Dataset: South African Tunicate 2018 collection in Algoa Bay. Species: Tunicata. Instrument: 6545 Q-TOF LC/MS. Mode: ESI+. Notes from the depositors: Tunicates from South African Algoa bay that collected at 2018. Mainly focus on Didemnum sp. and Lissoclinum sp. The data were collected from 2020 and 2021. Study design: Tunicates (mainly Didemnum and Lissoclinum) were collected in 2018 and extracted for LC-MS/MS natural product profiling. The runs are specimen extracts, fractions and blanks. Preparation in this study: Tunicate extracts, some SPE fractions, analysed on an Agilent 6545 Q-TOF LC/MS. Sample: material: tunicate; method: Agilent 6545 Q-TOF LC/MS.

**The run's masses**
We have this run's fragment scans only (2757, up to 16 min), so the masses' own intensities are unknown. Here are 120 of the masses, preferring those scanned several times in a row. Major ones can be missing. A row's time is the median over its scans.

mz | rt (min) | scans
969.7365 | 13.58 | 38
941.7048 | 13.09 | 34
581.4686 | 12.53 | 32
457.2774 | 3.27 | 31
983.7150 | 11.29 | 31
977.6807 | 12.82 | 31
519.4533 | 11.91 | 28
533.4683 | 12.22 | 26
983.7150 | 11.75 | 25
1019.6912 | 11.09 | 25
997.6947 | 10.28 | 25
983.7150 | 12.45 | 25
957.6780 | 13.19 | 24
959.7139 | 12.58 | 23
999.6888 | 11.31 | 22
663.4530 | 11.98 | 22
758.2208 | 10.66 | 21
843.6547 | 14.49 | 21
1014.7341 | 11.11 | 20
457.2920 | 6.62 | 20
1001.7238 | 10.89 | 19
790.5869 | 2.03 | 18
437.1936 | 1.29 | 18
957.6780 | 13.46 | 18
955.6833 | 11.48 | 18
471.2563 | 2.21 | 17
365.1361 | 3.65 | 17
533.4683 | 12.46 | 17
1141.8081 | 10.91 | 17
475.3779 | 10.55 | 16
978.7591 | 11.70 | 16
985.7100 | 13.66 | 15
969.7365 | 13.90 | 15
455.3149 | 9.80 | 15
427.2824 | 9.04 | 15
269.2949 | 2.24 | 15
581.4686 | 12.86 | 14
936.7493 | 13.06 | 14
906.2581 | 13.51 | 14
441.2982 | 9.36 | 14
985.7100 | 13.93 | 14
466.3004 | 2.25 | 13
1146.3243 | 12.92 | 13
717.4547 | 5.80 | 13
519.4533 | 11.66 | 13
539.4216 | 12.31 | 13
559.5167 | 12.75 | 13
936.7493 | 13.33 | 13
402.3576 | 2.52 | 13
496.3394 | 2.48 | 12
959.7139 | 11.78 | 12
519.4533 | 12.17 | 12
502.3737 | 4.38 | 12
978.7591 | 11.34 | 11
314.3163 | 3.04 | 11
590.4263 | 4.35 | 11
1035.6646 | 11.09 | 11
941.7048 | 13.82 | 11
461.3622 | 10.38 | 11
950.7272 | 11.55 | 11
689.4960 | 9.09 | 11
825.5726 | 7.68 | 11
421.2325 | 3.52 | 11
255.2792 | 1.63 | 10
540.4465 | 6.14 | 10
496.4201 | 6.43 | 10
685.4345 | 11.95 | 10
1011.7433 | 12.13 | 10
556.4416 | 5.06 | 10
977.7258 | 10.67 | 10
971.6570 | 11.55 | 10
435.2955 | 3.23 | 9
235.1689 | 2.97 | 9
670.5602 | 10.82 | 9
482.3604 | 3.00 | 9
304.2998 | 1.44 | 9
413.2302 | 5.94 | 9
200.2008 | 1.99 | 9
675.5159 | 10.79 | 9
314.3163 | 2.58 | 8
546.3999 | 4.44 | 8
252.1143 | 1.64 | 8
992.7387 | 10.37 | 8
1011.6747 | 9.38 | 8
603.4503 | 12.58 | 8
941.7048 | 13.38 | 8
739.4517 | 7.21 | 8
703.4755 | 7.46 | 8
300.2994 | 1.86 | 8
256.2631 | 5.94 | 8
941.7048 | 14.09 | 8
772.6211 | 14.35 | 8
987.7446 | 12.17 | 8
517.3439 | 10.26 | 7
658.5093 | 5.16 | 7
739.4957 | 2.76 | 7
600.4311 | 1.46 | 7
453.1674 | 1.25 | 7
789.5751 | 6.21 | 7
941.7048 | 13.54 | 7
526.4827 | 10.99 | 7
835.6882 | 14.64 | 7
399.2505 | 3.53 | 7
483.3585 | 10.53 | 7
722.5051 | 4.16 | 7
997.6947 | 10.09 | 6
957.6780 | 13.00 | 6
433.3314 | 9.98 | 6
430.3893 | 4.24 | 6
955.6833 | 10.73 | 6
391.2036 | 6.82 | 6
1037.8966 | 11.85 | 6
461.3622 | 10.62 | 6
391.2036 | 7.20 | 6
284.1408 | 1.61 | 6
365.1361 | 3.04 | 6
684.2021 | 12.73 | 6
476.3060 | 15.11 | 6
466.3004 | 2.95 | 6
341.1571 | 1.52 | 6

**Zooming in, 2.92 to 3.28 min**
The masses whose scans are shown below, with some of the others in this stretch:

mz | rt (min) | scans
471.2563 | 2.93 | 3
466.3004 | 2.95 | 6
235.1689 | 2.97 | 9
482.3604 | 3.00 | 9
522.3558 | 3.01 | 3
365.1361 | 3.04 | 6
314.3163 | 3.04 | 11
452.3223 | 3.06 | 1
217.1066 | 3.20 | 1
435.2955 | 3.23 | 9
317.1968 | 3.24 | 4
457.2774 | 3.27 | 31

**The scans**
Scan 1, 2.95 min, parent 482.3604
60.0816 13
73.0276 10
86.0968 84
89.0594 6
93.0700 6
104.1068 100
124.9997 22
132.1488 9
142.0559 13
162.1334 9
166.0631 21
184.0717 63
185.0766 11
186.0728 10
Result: Likely the lipid LPC O-16:0 (C24H52NO6P, [M+H]+).
Peak assignments:
60.0816: C3H10N+
73.0276: C3H5O2+
86.0968: C5H12N+
93.0700: C7H9+
104.1068: C5H14NO+
124.9997: C2H6O4P+
166.0631: C5H13NO3P+

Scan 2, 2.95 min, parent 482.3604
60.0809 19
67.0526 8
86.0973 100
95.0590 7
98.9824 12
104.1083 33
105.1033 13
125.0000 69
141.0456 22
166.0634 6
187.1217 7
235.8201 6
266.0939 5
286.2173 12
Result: Likely the lipid LPC O-16:0 (C24H52NO6P, [M+H]+). This scan alone may not settle the call.
Peak assignments:
60.0809: C3H10N+
86.0973: C5H12N+
125.0000: C2H6O4P+
166.0634: C5H13NO3P+

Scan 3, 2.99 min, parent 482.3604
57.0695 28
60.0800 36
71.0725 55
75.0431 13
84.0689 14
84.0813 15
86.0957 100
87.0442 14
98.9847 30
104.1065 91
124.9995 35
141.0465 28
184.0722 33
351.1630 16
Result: Likely formula C24H52NO6P ([M+H]+, ion C24H53NO6P+). Likely class: Glycerophospholipids.
Peak assignments:
57.0695: C4H9+
60.0800: C3H10N+
75.0431: C3H7O2+
84.0813: C5H10N+
86.0957: C5H12N+
87.0442: C4H7O2+
98.9847: H4O4P+
104.1065: C5H14NO+
124.9995: C2H6O4P+

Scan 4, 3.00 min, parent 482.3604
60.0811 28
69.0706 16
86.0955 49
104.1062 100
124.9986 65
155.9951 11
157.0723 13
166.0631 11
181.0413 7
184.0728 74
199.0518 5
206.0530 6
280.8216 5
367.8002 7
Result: Likely the lipid LPC O-16:0 (C24H52NO6P, [M+H]+).
Peak assignments:
60.0811: C3H10N+
69.0706: C5H9+
86.0955: C5H12N+
104.1062: C5H14NO+
166.0631: C5H13NO3P+
199.0518: C9H12O3P+

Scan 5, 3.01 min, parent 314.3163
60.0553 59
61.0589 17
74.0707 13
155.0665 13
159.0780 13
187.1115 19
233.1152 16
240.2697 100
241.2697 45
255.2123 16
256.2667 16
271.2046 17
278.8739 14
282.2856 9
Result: Ion formula probably C18H40N3O+.

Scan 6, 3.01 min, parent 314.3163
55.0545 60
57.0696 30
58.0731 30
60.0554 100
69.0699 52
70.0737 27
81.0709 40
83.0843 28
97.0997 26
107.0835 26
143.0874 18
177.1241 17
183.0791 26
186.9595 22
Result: Fragments with one fitting formula: 69.0699 C5H9+, 57.0696 C4H9+, 55.0545 C4H7+. Formula candidates: C18H40N3O+ 0.09. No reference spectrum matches.

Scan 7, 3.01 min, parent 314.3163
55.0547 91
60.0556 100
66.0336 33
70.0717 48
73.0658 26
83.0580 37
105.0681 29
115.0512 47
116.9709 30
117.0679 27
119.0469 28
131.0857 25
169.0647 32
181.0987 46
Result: Fragments with one fitting formula: 66.0336 C4H4N+, 55.0547 C4H7+. No confident formula. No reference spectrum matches.

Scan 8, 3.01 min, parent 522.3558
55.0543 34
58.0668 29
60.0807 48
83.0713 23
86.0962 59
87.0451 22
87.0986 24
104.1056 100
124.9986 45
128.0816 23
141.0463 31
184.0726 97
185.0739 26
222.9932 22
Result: lysophosphatidylcholine; LPC 18:1; C26H52NO7P; [M+H]+.
Peak assignments:
55.0543: C4H7+
60.0807: C3H10N+
86.0962: C5H12N+

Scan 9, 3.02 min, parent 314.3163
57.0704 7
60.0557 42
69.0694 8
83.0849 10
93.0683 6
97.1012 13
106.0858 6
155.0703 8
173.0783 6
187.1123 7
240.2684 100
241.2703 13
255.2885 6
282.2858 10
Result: Fragments with one fitting formula: 106.0858 C4H12NO2+, 97.1012 C7H13+, 83.0849 C6H11+, 69.0694 C5H9+, 57.0704 C4H9+. Formula candidates: C18H40N3O+ 0.32. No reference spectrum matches.

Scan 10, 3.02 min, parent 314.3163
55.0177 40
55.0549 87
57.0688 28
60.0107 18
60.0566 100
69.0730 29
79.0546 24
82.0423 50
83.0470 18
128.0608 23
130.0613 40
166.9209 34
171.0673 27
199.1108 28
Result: Fragments with one fitting formula: 79.0546 C6H7+, 55.0549 C4H7+, 55.0177 C3H3O+. No confident formula. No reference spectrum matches.

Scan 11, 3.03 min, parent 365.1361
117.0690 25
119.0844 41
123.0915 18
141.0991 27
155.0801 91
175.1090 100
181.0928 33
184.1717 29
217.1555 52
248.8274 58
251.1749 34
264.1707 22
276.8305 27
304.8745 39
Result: Ion formula probably C20H22NaO5+. This scan alone may not settle the call. Much of the strong signal is not assigned to this ion.

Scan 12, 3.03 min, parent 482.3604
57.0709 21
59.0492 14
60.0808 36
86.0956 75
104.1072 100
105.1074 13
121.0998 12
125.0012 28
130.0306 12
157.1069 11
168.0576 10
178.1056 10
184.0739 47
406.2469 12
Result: Likely the lipid LPC O-16:0 (C24H52NO6P, [M+H]+).
Peak assignments:
59.0492: C3H7O+
60.0808: C3H10N+
86.0956: C5H12N+
104.1072: C5H14NO+

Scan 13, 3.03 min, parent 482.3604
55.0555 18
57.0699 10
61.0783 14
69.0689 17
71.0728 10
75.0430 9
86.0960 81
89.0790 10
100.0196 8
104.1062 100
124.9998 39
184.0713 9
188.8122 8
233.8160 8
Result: Likely formula C24H52NO6P ([M+H]+, ion C24H53NO6P+). Likely class: Glycerophospholipids.
Peak assignments:
57.0699: C4H9+
69.0689: C5H9+
75.0430: C3H7O2+
86.0960: C5H12N+
104.1062: C5H14NO+
124.9998: C2H6O4P+

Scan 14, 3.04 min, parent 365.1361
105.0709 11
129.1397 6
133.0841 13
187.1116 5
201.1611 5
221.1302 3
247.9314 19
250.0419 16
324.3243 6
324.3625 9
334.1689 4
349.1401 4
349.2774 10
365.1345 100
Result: Ion formula probably C20H22NaO5+.

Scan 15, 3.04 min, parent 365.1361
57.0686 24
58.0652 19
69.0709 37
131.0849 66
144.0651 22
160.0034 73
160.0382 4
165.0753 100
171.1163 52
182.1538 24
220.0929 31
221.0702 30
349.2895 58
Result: Ion formula probably C20H22NaO5+. This scan alone may not settle the call.

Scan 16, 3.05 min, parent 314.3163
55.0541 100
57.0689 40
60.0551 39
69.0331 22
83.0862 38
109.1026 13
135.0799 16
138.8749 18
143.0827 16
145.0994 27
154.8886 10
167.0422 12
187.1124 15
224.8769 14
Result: Fragments with one fitting formula: 83.0862 C6H11+, 57.0689 C4H9+, 55.0541 C4H7+. Formula candidates: C18H40N3O+ 0.26. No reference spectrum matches.

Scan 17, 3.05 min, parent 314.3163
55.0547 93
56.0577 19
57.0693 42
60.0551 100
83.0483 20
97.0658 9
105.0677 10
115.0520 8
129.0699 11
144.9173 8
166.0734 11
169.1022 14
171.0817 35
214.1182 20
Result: Fragments with one fitting formula: 57.0693 C4H9+, 55.0547 C4H7+. Formula candidates: C18H40N3O+ 0.31. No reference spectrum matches.

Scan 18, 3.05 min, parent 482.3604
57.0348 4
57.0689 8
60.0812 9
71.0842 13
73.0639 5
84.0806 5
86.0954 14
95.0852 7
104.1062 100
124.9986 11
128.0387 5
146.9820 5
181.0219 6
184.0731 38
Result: Likely formula C24H52NO6P ([M+H]+, ion C24H53NO6P+). Likely class: Glycerophospholipids.
Peak assignments:
57.0689: C4H9+
60.0812: C3H10N+
73.0639: C4H9O+
84.0806: C5H10N+
86.0954: C5H12N+
95.0852: C7H11+
104.1062: C5H14NO+

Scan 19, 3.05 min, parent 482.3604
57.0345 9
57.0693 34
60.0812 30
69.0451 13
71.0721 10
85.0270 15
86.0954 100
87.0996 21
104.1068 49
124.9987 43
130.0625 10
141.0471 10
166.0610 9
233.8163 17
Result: Likely the lipid LPC O-16:0 (C24H52NO6P, [M+H]+). This scan alone may not settle the call.
Peak assignments:
57.0693: C4H9+
60.0812: C3H10N+
86.0954: C5H12N+
104.1068: C5H14NO+

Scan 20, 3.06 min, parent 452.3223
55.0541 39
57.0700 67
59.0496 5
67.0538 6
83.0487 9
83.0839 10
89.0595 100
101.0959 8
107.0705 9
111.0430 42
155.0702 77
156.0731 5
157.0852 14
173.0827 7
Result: [M+NH4]+ of C22H42O8, probably Bis[2-(2-butoxyethoxy)ethyl] hexandioate, CCCCOCCOCCOC(=O)CCCCC(=O)OCCOCCOCCCC.
Structure candidates for C22H42O8 [M+NH4]+, most likely first:
0.77 Bis[2-(2-butoxyethoxy)ethyl] hexandioate, CCCCOCCOCCOC(=O)CCCCC(=O)OCCOCCOCCCC
0.23 something else
Peak assignments:
55.0541: C4H7+
57.0700: C4H9+ from *CCCC
59.0496: C3H7O+
67.0538: C5H7+
83.0487: C5H7O+
89.0595: C4H9O2+
101.0959: C6H13O+ from *CCOCCCC
107.0705: C4H11O3+
111.0430: C6H7O2+
155.0702: C8H11O3+
157.0852: C8H13O3+

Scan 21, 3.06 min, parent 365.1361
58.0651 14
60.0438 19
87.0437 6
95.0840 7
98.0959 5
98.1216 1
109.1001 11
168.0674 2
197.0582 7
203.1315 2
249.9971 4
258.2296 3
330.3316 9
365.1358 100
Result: Ion formula probably C20H22NaO5+. This scan alone may not settle the call.

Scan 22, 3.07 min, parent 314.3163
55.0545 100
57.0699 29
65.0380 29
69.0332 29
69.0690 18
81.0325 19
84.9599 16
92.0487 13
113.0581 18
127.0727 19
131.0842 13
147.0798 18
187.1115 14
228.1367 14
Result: Fragments with one fitting formula: 92.0487 C6H6N+, 69.0690 C5H9+, 65.0380 C5H5+, 57.0699 C4H9+, 55.0545 C4H7+. Formula candidates: C18H40N3O+ 0.31. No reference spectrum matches.

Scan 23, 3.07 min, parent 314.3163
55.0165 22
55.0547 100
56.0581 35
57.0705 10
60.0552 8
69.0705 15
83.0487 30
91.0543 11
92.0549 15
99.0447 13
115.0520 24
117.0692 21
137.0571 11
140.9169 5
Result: Fragments with one fitting formula: 99.0447 C5H7O2+, 91.0543 C7H7+, 69.0705 C5H9+, 57.0705 C4H9+, 55.0547 C4H7+. No confident formula. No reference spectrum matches.

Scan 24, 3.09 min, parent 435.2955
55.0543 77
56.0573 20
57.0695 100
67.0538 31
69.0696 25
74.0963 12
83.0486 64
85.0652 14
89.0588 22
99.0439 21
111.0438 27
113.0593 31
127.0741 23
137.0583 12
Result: Tentatively Bis[2-(2-butoxyethoxy)ethyl] hexandioate, CCCCOCCOCCOC(=O)CCCCC(=O)OCCOCCOCCCC or a related isomer (C22H42O8, [M+H]+).
Structure candidates for C22H42O8 [M+H]+, most likely first:
0.22 Bis[2-(2-butoxyethoxy)ethyl] hexandioate, CCCCOCCOCCOC(=O)CCCCC(=O)OCCOCCOCCCC
0.08 CCCCCCCCCCCC(=O)OCC(O)C1OCC(OCCO)C1OCCO
0.70 something else
Peak assignments:
55.0543: C4H7+
57.0695: C4H9+
67.0538: C5H7+
69.0696: C5H9+
83.0486: C5H7O+
85.0652: C5H9O+
89.0588: C4H9O2+
99.0439: C5H7O2+
111.0438: C6H7O2+
113.0593: C6H9O2+

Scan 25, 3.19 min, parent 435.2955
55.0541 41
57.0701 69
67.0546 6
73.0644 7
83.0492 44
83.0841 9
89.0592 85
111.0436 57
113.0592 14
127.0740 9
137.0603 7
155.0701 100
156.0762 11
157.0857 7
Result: Likely formula C22H42O8 ([M+H]+, ion C22H43O8+). Likely class: Organooxygen compounds.
Structure candidates for C22H42O8 [M+H]+, most likely first:
0.18 Bis[2-(2-butoxyethoxy)ethyl] hexandioate, CCCCOCCOCCOC(=O)CCCCC(=O)OCCOCCOCCCC
0.82 something else
Peak assignments:
55.0541: C4H7+
57.0701: C4H9+
67.0546: C5H7+
73.0644: C4H9O+
83.0492: C5H7O+
89.0592: C4H9O2+
111.0436: C6H7O2+
113.0592: C6H9O2+
137.0603: C8H9O2+
155.0701: C8H11O3+
157.0857: C8H13O3+

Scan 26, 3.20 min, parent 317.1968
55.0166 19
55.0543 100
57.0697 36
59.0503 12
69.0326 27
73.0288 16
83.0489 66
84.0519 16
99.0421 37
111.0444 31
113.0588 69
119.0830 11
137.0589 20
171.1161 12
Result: Fragments with one fitting formula: 171.1161 C13H15+, 111.0444 C6H7O2+, 73.0288 C3H5O2+, 57.0697 C4H9+, 55.0543 C4H7+. Formula candidates: C16H29O6+ 0.40; C17H25N4O2+ 0.20. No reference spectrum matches.

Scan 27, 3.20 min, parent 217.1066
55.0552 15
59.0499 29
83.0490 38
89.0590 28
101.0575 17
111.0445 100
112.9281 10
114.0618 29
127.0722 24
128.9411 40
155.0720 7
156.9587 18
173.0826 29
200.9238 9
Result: Ion formula probably C9H14N4NaO+. Much of the strong signal is not assigned to this ion.

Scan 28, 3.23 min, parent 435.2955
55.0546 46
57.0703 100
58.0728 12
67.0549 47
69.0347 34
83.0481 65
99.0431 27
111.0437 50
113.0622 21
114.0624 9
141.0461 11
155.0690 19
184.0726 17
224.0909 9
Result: Tentatively Bis[2-(2-butoxyethoxy)ethyl] hexandioate, CCCCOCCOCCOC(=O)CCCCC(=O)OCCOCCOCCCC (C22H42O8, [M+H]+).
Structure candidates for C22H42O8 [M+H]+, most likely first:
0.56 Bis[2-(2-butoxyethoxy)ethyl] hexandioate, CCCCOCCOCCOC(=O)CCCCC(=O)OCCOCCOCCCC
0.23 CCCCCCCCCCCC(=O)OCC(O)C1OCC(OCCO)C1OCCO
0.04 bis[2-(2-butan-2-yloxyethoxy)ethyl] hexanedioate, CCC(C)OCCOCCOC(=O)CCCCC(=O)OCCOCCOC(C)CC
0.17 something else
Peak assignments:
55.0546: C4H7+
57.0703: C4H9+
67.0549: C5H7+
83.0481: C5H7O+
99.0431: C5H7O2+
111.0437: C6H7O2+

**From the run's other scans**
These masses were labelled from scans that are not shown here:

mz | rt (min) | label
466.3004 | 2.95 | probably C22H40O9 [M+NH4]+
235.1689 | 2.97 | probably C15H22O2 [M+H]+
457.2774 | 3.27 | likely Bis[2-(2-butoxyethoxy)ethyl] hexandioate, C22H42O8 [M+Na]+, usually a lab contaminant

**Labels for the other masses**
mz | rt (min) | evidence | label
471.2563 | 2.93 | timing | probably [M+Na]+ of the molecule that gives 466.3004 (C22H40O9)
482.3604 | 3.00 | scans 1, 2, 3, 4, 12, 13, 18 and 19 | likely LPC O-16:0, C24H52NO6P [M+H]+
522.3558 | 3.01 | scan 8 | LPC 18:1, C26H52NO7P [M+H]+
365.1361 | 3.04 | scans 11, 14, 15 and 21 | tentatively C20H22NaO5+ (the spectrum may be mixed)
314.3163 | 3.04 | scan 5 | tentatively C18H40N3O+
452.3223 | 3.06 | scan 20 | likely Bis[2-(2-butoxyethoxy)ethyl] hexandioate, C22H42O8 [M+NH4]+, usually a lab contaminant
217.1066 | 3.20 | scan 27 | tentatively C9H14N4NaO+ (the spectrum may be mixed)
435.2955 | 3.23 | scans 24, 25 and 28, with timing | probably [M+H]+ of the molecule that gives 457.2774 (likely Bis[2-(2-butoxyethoxy)ethyl] hexandioate), usually a lab contaminant
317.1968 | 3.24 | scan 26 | unlabelled

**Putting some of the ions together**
- At 2.95 min, 2 masses probably come from one molecule, C22H40O9: 466.3004 [M+NH4]+ and 471.2563 [M+Na]+.
- At 3.27 min, 2 masses probably come from one molecule, likely Bis[2-(2-butoxyethoxy)ethyl] hexandioate (C22H42O8), usually a lab contaminant: 457.2774 [M+Na]+ and 435.2955 [M+H]+.